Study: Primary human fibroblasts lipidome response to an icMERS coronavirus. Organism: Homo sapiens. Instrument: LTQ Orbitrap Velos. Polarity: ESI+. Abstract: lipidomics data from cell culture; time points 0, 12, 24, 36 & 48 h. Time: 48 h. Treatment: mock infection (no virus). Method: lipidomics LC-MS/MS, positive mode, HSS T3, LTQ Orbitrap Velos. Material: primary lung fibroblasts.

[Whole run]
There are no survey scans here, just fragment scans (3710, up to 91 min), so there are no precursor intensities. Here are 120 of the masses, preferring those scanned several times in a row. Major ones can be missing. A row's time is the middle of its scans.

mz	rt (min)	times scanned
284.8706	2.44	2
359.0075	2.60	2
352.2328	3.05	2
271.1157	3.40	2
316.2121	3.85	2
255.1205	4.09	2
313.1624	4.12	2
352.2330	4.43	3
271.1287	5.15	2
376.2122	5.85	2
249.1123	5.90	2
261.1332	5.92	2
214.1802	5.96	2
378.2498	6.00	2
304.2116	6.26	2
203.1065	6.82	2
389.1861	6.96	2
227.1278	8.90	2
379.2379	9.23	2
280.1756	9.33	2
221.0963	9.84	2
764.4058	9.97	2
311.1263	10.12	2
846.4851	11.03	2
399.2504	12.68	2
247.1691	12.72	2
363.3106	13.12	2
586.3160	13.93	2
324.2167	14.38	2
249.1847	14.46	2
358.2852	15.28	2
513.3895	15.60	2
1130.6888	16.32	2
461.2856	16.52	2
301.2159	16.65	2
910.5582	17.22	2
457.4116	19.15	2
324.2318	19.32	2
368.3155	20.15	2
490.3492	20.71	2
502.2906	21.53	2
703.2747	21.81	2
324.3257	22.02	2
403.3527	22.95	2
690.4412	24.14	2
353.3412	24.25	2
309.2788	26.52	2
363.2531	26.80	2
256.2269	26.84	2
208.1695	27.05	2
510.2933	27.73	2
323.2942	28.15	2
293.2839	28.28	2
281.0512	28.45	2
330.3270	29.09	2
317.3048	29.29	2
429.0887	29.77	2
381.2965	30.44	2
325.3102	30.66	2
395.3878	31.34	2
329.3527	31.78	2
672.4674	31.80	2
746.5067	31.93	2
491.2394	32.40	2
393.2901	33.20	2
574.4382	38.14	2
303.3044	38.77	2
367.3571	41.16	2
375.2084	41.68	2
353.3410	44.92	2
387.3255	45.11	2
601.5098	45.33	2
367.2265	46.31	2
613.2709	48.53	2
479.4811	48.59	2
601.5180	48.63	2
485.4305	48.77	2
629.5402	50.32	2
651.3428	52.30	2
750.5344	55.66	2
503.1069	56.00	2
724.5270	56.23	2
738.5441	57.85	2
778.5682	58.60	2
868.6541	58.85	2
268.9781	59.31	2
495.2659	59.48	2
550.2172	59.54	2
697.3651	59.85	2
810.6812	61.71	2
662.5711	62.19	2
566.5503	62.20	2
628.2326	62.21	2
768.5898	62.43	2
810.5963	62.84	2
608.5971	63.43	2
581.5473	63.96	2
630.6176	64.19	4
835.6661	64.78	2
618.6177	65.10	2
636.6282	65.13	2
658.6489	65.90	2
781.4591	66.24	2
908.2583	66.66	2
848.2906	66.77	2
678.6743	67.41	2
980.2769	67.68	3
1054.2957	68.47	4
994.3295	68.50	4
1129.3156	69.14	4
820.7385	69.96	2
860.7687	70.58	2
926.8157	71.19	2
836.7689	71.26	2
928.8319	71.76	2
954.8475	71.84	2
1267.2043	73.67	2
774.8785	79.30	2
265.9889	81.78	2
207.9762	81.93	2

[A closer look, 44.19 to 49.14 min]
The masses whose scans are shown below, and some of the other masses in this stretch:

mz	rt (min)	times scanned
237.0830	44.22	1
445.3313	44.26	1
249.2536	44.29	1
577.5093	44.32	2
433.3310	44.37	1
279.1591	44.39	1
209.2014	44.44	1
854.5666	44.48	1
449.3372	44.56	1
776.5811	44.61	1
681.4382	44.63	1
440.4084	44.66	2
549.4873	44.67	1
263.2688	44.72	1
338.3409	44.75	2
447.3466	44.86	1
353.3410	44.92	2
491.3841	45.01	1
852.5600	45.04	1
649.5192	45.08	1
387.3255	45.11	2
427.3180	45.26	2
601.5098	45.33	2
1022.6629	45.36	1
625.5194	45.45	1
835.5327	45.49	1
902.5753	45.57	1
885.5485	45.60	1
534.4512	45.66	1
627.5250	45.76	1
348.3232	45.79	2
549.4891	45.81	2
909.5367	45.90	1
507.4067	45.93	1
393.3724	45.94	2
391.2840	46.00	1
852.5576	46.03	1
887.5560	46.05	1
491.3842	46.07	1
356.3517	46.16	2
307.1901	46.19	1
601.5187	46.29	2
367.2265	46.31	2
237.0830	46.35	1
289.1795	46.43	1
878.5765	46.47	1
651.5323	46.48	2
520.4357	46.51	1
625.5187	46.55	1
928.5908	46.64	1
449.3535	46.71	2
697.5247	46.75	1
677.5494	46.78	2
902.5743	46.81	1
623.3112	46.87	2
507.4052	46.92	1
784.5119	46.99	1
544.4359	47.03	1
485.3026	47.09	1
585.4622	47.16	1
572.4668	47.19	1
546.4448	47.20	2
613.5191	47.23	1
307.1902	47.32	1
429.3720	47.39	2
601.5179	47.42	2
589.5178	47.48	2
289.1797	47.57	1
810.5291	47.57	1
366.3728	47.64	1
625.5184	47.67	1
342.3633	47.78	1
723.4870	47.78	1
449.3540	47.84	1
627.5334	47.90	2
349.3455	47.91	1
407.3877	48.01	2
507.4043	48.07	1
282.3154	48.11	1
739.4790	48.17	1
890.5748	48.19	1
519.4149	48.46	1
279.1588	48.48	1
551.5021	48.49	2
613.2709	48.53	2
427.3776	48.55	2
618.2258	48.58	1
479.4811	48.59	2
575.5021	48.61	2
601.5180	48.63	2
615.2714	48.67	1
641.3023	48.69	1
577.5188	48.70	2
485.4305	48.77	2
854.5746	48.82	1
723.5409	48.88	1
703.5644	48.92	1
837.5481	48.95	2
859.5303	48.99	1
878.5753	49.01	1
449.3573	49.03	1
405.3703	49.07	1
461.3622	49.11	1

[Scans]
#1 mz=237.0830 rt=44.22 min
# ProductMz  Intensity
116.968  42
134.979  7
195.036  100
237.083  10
Likely inorganic or metal-containing ion. Estimated probability 0.93.

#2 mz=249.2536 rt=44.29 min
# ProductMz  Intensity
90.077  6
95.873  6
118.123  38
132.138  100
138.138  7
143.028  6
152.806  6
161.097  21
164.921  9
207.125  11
Low-mass fragments fit 132.138 C7H18NO+, 118.123 C6H16NO+.

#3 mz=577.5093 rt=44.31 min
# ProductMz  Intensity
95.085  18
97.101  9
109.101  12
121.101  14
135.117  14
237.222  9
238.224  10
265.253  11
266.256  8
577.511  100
Formula candidates: C39H65N2O+, score 0.12. Low-mass fragments fit 135.117 C10H15+, 121.101 C9H13+, 109.101 C8H13+, 97.101 C7H13+, 95.085 C7H11+.

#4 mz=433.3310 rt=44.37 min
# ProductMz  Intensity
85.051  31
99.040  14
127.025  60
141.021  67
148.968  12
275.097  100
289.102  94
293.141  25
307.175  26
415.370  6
Best ion formula, uncertain: C27H45O4+. A better scan would help confirm this. Some main peaks are unassigned, so the spectrum may be mixed.

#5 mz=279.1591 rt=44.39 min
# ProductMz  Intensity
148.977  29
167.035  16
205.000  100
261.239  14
Composition C16H23O4+; not identified further. A better scan would help confirm this. Some main peaks are unassigned, so the spectrum may be mixed.

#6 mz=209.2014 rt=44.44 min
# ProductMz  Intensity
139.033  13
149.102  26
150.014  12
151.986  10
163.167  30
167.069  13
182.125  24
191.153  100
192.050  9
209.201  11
No annotation.

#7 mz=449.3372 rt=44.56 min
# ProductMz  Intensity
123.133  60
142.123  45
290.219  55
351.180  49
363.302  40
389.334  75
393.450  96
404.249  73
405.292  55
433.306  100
Best ion formula, uncertain: C26H45N2O4+.

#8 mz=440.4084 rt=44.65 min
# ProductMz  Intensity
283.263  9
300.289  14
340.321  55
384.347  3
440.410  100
C27H54NO3+; most likely C27H53NO3 as [M+H]+. No structure assigned. Estimated probability 0.94.
Peak formulas, by exact mass:
m/z 283.263 C18H35O2+
m/z 300.289 C18H38NO2+
m/z 340.321 C21H42NO2+
m/z 384.347 C23H46NO3+ (C4H8 lost)
m/z 440.410 C27H54NO3+ (precursor)
Ranked candidates for C27H53NO3 [M+H]+:
CCCCCCCCCCCCCCCC(=O)OCCN1C(C)(C)CC(O)CC1(C)C (in silico) 0.20
not listed 0.80

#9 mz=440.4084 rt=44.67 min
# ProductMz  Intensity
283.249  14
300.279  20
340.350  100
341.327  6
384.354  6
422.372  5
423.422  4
Composition C27H54NO3+; not identified further. A better scan would help confirm this. Some main peaks are unassigned, so the spectrum may be mixed.

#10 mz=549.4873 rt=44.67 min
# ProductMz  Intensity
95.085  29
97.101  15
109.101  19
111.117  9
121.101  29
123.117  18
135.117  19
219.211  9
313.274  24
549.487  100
C35H65O4+; most likely C35H66O5 as [M+H-H2O]+. No structure assigned. Estimated probability 0.88. Class: Glycerolipids.
Peak formulas, by exact mass:
m/z 95.085 C7H11+
m/z 97.101 C7H13+
m/z 109.101 C8H13+
m/z 111.117 C8H15+
m/z 121.101 C9H13+
m/z 123.117 C9H15+
m/z 135.117 C10H15+
m/z 219.211 C16H27+
m/z 313.274 C19H37O3+
m/z 549.487 C35H65O4+ (precursor)

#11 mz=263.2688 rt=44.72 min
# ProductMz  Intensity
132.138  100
Best ion formula, uncertain: C14H35N2O2+. A better scan would help confirm this. Estimated probability 0.74.
Peak formulas, by exact mass:
m/z 132.138 C7H18NO+

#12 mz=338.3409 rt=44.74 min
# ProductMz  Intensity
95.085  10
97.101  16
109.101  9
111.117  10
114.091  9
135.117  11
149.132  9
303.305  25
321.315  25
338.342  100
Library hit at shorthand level: FA 22:1 amide | C22H43NO | [M+H]+.
Peak formulas, by exact mass:
m/z 95.085 C7H11+
m/z 97.101 C7H13+
m/z 109.101 C8H13+
m/z 111.117 C8H15+
m/z 114.091 C6H12NO+
m/z 135.117 C10H15+
m/z 149.132 C11H17+
m/z 303.305 C22H39+ (H2O + NH3 lost)
m/z 321.315 C22H41O+ (NH3 lost)
m/z 338.342 C22H44NO+ (precursor)

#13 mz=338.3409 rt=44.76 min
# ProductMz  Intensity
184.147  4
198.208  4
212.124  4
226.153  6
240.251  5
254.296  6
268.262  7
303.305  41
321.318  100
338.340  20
Best ion formula, uncertain: C22H44NO+.

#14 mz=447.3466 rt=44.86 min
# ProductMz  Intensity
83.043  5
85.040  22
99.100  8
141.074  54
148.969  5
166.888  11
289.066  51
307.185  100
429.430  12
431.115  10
Best ion formula, uncertain: C28H47O4+. A better scan would help confirm this. Some main peaks are unassigned, so the spectrum may be mixed.

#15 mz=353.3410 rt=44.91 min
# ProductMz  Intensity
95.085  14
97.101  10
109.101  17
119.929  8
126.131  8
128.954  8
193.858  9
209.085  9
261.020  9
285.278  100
Best ion formula, uncertain: C23H45O2+. A better scan would help confirm this. Estimated probability 0.74.
Peak formulas, by exact mass:
m/z 95.085 C7H11+
m/z 97.101 C7H13+
m/z 109.101 C8H13+
m/z 285.278 C18H37O2+ (C5H8 lost)
Ranked candidates for C23H44O2 [M+H]+:
CC(C)C1CC(CC2CC(C(C)(C)C)C(O)CC2C)C(C)CCC1O 0.07
CC1CC(O)C(C(C)(C)C)CC1CC1CC(C(C)(C)C)C(O)CC1C 0.03
not listed 0.90

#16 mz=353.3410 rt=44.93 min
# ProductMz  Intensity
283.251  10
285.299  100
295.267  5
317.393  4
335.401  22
Best ion formula, uncertain: C23H45O2+. A better scan would help confirm this. Some main peaks are unassigned, so the spectrum may be mixed.

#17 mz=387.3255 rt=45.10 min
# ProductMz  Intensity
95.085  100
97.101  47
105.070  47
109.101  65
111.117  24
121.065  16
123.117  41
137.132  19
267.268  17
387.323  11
Composition C26H43O2+; not identified further. Estimated probability 0.99.
Peak formulas, by exact mass:
m/z 95.085 C7H11+
m/z 97.101 C7H13+
m/z 105.070 C8H9+
m/z 109.101 C8H13+
m/z 111.117 C8H15+
m/z 121.065 C8H9O+
m/z 123.117 C9H15+
m/z 137.132 C10H17+
m/z 267.268 C18H35O+
m/z 387.323 C26H43O2+ (precursor)

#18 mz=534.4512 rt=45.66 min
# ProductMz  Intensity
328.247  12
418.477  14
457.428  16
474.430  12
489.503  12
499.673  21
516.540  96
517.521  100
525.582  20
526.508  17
Best ion formula, uncertain: C33H60NO4+.

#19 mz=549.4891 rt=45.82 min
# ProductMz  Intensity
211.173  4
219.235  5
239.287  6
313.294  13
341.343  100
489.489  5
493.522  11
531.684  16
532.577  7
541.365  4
Composition C35H65O4+; not identified further. A better scan would help confirm this.

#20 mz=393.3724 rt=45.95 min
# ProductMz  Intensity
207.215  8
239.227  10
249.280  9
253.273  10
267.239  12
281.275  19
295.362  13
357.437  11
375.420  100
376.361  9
Best ion formula, uncertain: C26H49O2+. A better scan would help confirm this. Some main peaks are unassigned, so the spectrum may be mixed.

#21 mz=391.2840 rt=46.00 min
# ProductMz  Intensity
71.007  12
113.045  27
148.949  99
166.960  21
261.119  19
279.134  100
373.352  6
Best ion formula, uncertain: C24H39O4+. A better scan would help confirm this. Some main peaks are unassigned, so the spectrum may be mixed.

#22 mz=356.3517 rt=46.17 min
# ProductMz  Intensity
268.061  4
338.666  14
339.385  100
Best ion formula, uncertain: C22H46NO2+. Some main peaks are unassigned, so the spectrum may be mixed.

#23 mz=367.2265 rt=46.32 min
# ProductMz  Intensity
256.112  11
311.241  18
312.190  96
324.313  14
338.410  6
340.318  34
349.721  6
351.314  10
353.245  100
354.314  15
Composition C24H31O3+; not identified further. A better scan would help confirm this. Some main peaks are unassigned, so the spectrum may be mixed.

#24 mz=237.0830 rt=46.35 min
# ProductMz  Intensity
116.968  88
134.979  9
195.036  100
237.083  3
Likely inorganic or metal-containing ion. Estimated probability 0.93.

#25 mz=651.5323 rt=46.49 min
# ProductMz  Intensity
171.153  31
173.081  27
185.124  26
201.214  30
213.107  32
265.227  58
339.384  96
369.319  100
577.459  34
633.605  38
Composition C43H71O4+; not identified further. A better scan would help confirm this. Some main peaks are unassigned, so the spectrum may be mixed.

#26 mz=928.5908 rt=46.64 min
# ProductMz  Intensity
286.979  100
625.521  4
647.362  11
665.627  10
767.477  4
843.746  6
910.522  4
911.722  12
Probably PI 40:6, C49H83O13P, as [M+NH4]+. Estimated probability 0.70.
Peak formulas, by exact mass:
m/z 286.979 C6H8O11P+
m/z 625.521 C41H69O4+

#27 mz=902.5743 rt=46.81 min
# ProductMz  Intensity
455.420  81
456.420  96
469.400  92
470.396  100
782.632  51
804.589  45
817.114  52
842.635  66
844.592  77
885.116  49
Best ion formula, uncertain: C47H85NO13P+.

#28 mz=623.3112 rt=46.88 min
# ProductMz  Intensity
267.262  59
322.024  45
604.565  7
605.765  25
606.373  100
Best ion formula, uncertain: C38H43N2O6+. Some main peaks are unassigned, so the spectrum may be mixed.

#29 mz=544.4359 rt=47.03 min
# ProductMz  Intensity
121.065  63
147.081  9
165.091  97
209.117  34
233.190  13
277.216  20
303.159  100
Composition C34H58NO4+; not identified further. Estimated probability 0.98.
Peak formulas, by exact mass:
m/z 121.065 C8H9O+
m/z 147.081 C10H11O+
m/z 165.091 C10H13O2+
m/z 209.117 C12H17O3+
m/z 233.190 C16H25O+
m/z 277.216 C18H29O2+
m/z 303.159 C18H23O4+

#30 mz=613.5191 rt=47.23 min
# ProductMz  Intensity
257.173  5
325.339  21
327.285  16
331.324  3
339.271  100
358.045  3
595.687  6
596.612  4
Best ion formula, uncertain: C40H69O4+.

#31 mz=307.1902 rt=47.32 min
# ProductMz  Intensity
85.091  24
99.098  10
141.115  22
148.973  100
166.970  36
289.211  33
Composition C18H27O4+; not identified further. A better scan would help confirm this. Some main peaks are unassigned, so the spectrum may be mixed.

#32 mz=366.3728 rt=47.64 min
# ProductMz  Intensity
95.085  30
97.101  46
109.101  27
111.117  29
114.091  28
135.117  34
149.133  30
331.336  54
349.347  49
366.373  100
C24H48NO+; most likely C24H47NO as [M+H]+. No structure assigned. Estimated probability 0.98.
Peak formulas, by exact mass:
m/z 95.085 C7H11+
m/z 97.101 C7H13+
m/z 109.101 C8H13+
m/z 111.117 C8H15+
m/z 114.091 C6H12NO+
m/z 135.117 C10H15+
m/z 149.133 C11H17+
m/z 331.336 C24H43+ (H2O + NH3 lost)
m/z 349.347 C24H45O+ (NH3 lost)
m/z 366.373 C24H48NO+ (precursor)

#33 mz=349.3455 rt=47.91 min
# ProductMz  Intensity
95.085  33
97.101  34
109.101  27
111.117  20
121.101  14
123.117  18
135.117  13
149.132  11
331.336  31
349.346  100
Probably FA 24:1, C24H46O2, as [M+H-H2O]+. Estimated probability 0.81.
Peak formulas, by exact mass:
m/z 95.085 C7H11+
m/z 97.101 C7H13+
m/z 109.101 C8H13+
m/z 111.117 C8H15+
m/z 121.101 C9H13+
m/z 123.117 C9H15+
m/z 135.117 C10H15+
m/z 149.132 C11H17+
m/z 331.336 C24H43+ (H2O lost)
m/z 349.346 C24H45O+ (precursor)

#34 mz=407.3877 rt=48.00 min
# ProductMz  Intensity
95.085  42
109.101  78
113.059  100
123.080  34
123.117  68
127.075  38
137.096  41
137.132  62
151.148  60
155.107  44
Composition C27H51O2+; not identified further. Estimated probability 0.94.
Peak formulas, by exact mass:
m/z 95.085 C7H11+
m/z 109.101 C8H13+
m/z 113.059 C6H9O2+
m/z 123.080 C8H11O+
m/z 123.117 C9H15+
m/z 127.075 C7H11O2+
m/z 137.096 C9H13O+
m/z 137.132 C10H17+
m/z 151.148 C11H19+
m/z 155.107 C9H15O2+

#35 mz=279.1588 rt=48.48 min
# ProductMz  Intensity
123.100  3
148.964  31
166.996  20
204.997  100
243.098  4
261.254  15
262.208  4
Composition C16H23O4+; not identified further. A better scan would help confirm this. Some main peaks are unassigned, so the spectrum may be mixed.

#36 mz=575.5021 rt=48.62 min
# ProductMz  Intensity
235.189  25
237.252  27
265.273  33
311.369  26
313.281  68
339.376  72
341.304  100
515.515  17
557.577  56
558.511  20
Best ion formula, uncertain: C37H67O4+.

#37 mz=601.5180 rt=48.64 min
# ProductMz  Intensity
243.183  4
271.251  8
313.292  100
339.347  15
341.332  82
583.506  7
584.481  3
Composition C39H69O4+; not identified further. A better scan would help confirm this.

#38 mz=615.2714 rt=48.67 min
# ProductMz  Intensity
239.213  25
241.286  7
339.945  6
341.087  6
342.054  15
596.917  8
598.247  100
Formula candidates: C23H43N4O15+, score 0.59; C32H40FN2O9+, score 0.13. If right, neutral C23H39N3O15, [M+NH4]+. Assuming C23H43N4O15+: fragment formulas: 598.247 C23H40N3O15+, 239.213 C14H27N2O+. Neutral losses: NH3 to 598.247.

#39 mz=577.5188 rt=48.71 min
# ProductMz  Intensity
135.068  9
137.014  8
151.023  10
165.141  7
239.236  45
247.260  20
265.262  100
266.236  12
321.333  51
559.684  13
Composition C37H69O4+; not identified further. A better scan would help confirm this.

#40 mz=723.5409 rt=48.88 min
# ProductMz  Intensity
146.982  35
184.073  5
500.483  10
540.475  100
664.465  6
Lipid SM 34:2;O2 (C39H77N2O6P, [M+Na]+); chains and positions are not fixed. Estimated probability 0.96.
Peak formulas, by exact mass:
m/z 146.982 C2H5NaO4P+
m/z 500.483 C34H62NO+
m/z 664.465 C36H68NNaO6P+ (C3H9N lost)

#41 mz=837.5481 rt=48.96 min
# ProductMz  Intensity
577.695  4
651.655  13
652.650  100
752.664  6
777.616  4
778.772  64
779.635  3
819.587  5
Best ion formula, uncertain: C46H79NO10P+. What was isolated is the M+1 isotope of that ion.

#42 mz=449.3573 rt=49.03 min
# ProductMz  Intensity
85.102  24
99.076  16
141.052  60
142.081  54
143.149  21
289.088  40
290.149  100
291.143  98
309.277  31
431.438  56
Low-mass fragments fit 85.102 C6H13+.

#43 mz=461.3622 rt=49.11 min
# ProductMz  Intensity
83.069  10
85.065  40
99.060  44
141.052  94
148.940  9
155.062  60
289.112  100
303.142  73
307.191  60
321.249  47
Composition C29H49O4+; not identified further. A better scan would help confirm this. Some main peaks are unassigned, so the spectrum may be mixed.

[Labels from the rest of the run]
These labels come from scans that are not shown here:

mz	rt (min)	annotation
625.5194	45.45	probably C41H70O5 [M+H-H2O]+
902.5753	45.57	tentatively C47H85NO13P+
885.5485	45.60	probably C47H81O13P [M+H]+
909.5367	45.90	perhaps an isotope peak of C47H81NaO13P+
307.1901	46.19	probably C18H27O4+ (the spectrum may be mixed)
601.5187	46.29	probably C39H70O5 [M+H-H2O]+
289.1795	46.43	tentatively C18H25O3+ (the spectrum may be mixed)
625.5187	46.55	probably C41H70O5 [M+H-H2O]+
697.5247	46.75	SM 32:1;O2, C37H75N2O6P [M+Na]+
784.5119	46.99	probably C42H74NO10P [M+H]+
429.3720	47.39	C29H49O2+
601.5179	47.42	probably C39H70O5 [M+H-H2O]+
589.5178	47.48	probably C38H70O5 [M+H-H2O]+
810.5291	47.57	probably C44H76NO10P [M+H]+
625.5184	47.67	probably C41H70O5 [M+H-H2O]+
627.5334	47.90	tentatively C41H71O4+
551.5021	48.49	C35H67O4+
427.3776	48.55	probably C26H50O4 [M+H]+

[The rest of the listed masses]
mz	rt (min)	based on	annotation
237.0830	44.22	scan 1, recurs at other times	probably an inorganic or metal-containing ion (perhaps background, or a peak's tail)
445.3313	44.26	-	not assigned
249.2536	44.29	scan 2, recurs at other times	not assigned (perhaps background, or a peak's tail)
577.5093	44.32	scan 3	not assigned
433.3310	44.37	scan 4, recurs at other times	tentatively C27H45O4+ (the spectrum may be mixed) (perhaps background, or a peak's tail)
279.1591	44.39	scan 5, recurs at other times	probably C16H23O4+ (the spectrum may be mixed) (perhaps background, or a peak's tail)
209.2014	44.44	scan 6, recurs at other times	not assigned (perhaps background, or a peak's tail)
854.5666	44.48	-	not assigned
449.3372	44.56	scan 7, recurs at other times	tentatively C26H45N2O4+ (perhaps background, or a peak's tail)
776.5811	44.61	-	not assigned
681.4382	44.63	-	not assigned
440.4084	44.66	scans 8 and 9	probably C27H53NO3 [M+H]+
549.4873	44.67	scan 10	probably C35H66O5 [M+H-H2O]+
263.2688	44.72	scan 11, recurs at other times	tentatively C14H35N2O2+ (perhaps background, or a peak's tail)
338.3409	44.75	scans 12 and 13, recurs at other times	putatively FA 22:1 amide, C22H43NO [M+H]+, usually a lab contaminant (perhaps background, or a peak's tail)
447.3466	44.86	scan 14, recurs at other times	tentatively C28H47O4+ (the spectrum may be mixed) (perhaps background, or a peak's tail)
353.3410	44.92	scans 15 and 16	tentatively C23H45O2+
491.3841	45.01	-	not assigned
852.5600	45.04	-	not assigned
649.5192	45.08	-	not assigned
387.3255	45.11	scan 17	C26H43O2+
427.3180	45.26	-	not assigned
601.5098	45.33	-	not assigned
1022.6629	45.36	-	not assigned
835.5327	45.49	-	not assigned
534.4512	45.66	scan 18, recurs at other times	tentatively C33H60NO4+ (perhaps background, or a peak's tail)
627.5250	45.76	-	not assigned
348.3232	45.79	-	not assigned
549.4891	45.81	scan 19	probably C35H65O4+
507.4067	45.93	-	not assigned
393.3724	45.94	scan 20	tentatively C26H49O2+ (the spectrum may be mixed)
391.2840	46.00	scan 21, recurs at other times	tentatively C24H39O4+ (the spectrum may be mixed) (perhaps background, or a peak's tail)
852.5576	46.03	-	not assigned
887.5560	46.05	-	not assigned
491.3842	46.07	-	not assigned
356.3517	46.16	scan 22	tentatively C22H46NO2+ (the spectrum may be mixed)
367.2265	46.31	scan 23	probably C24H31O3+ (the spectrum may be mixed)
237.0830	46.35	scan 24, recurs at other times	probably an inorganic or metal-containing ion (perhaps background, or a peak's tail)
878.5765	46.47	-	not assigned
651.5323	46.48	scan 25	probably C43H71O4+ (the spectrum may be mixed)
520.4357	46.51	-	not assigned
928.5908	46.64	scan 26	likely PI 40:6, C49H83O13P [M+NH4]+
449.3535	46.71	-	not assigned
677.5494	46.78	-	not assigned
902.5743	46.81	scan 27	tentatively C47H85NO13P+
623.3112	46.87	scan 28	tentatively C38H43N2O6+ (the spectrum may be mixed)
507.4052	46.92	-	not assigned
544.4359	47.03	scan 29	C34H58NO4+
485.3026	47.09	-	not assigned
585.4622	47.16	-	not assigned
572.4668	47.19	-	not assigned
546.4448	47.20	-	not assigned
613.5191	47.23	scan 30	tentatively C40H69O4+
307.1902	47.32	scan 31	probably C18H27O4+ (the spectrum may be mixed)
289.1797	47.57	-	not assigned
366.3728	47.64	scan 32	probably C24H47NO [M+H]+
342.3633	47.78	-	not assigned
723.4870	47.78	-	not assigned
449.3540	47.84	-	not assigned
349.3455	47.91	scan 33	likely FA 24:1, C24H46O2 [M+H-H2O]+
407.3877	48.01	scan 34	C27H51O2+
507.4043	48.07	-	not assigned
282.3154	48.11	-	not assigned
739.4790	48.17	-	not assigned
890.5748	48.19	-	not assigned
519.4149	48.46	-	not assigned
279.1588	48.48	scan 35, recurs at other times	probably C16H23O4+ (the spectrum may be mixed) (perhaps background, or a peak's tail)
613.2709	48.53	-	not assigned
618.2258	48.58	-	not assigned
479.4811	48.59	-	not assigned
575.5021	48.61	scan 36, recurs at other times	tentatively C37H67O4+ (perhaps background, or a peak's tail)
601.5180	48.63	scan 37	probably C39H69O4+
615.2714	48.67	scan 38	not assigned
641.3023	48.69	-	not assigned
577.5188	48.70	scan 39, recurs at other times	probably C37H69O4+ (perhaps background, or a peak's tail)
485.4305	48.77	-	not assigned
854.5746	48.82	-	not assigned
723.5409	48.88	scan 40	SM 34:2;O2, C39H77N2O6P [M+Na]+
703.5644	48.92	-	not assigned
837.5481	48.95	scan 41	perhaps an isotope peak of C46H79NO10P+
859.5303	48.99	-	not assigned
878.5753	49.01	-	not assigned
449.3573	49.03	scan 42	not assigned
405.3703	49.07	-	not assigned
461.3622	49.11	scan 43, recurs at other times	probably C29H49O4+ (the spectrum may be mixed) (perhaps background, or a peak's tail)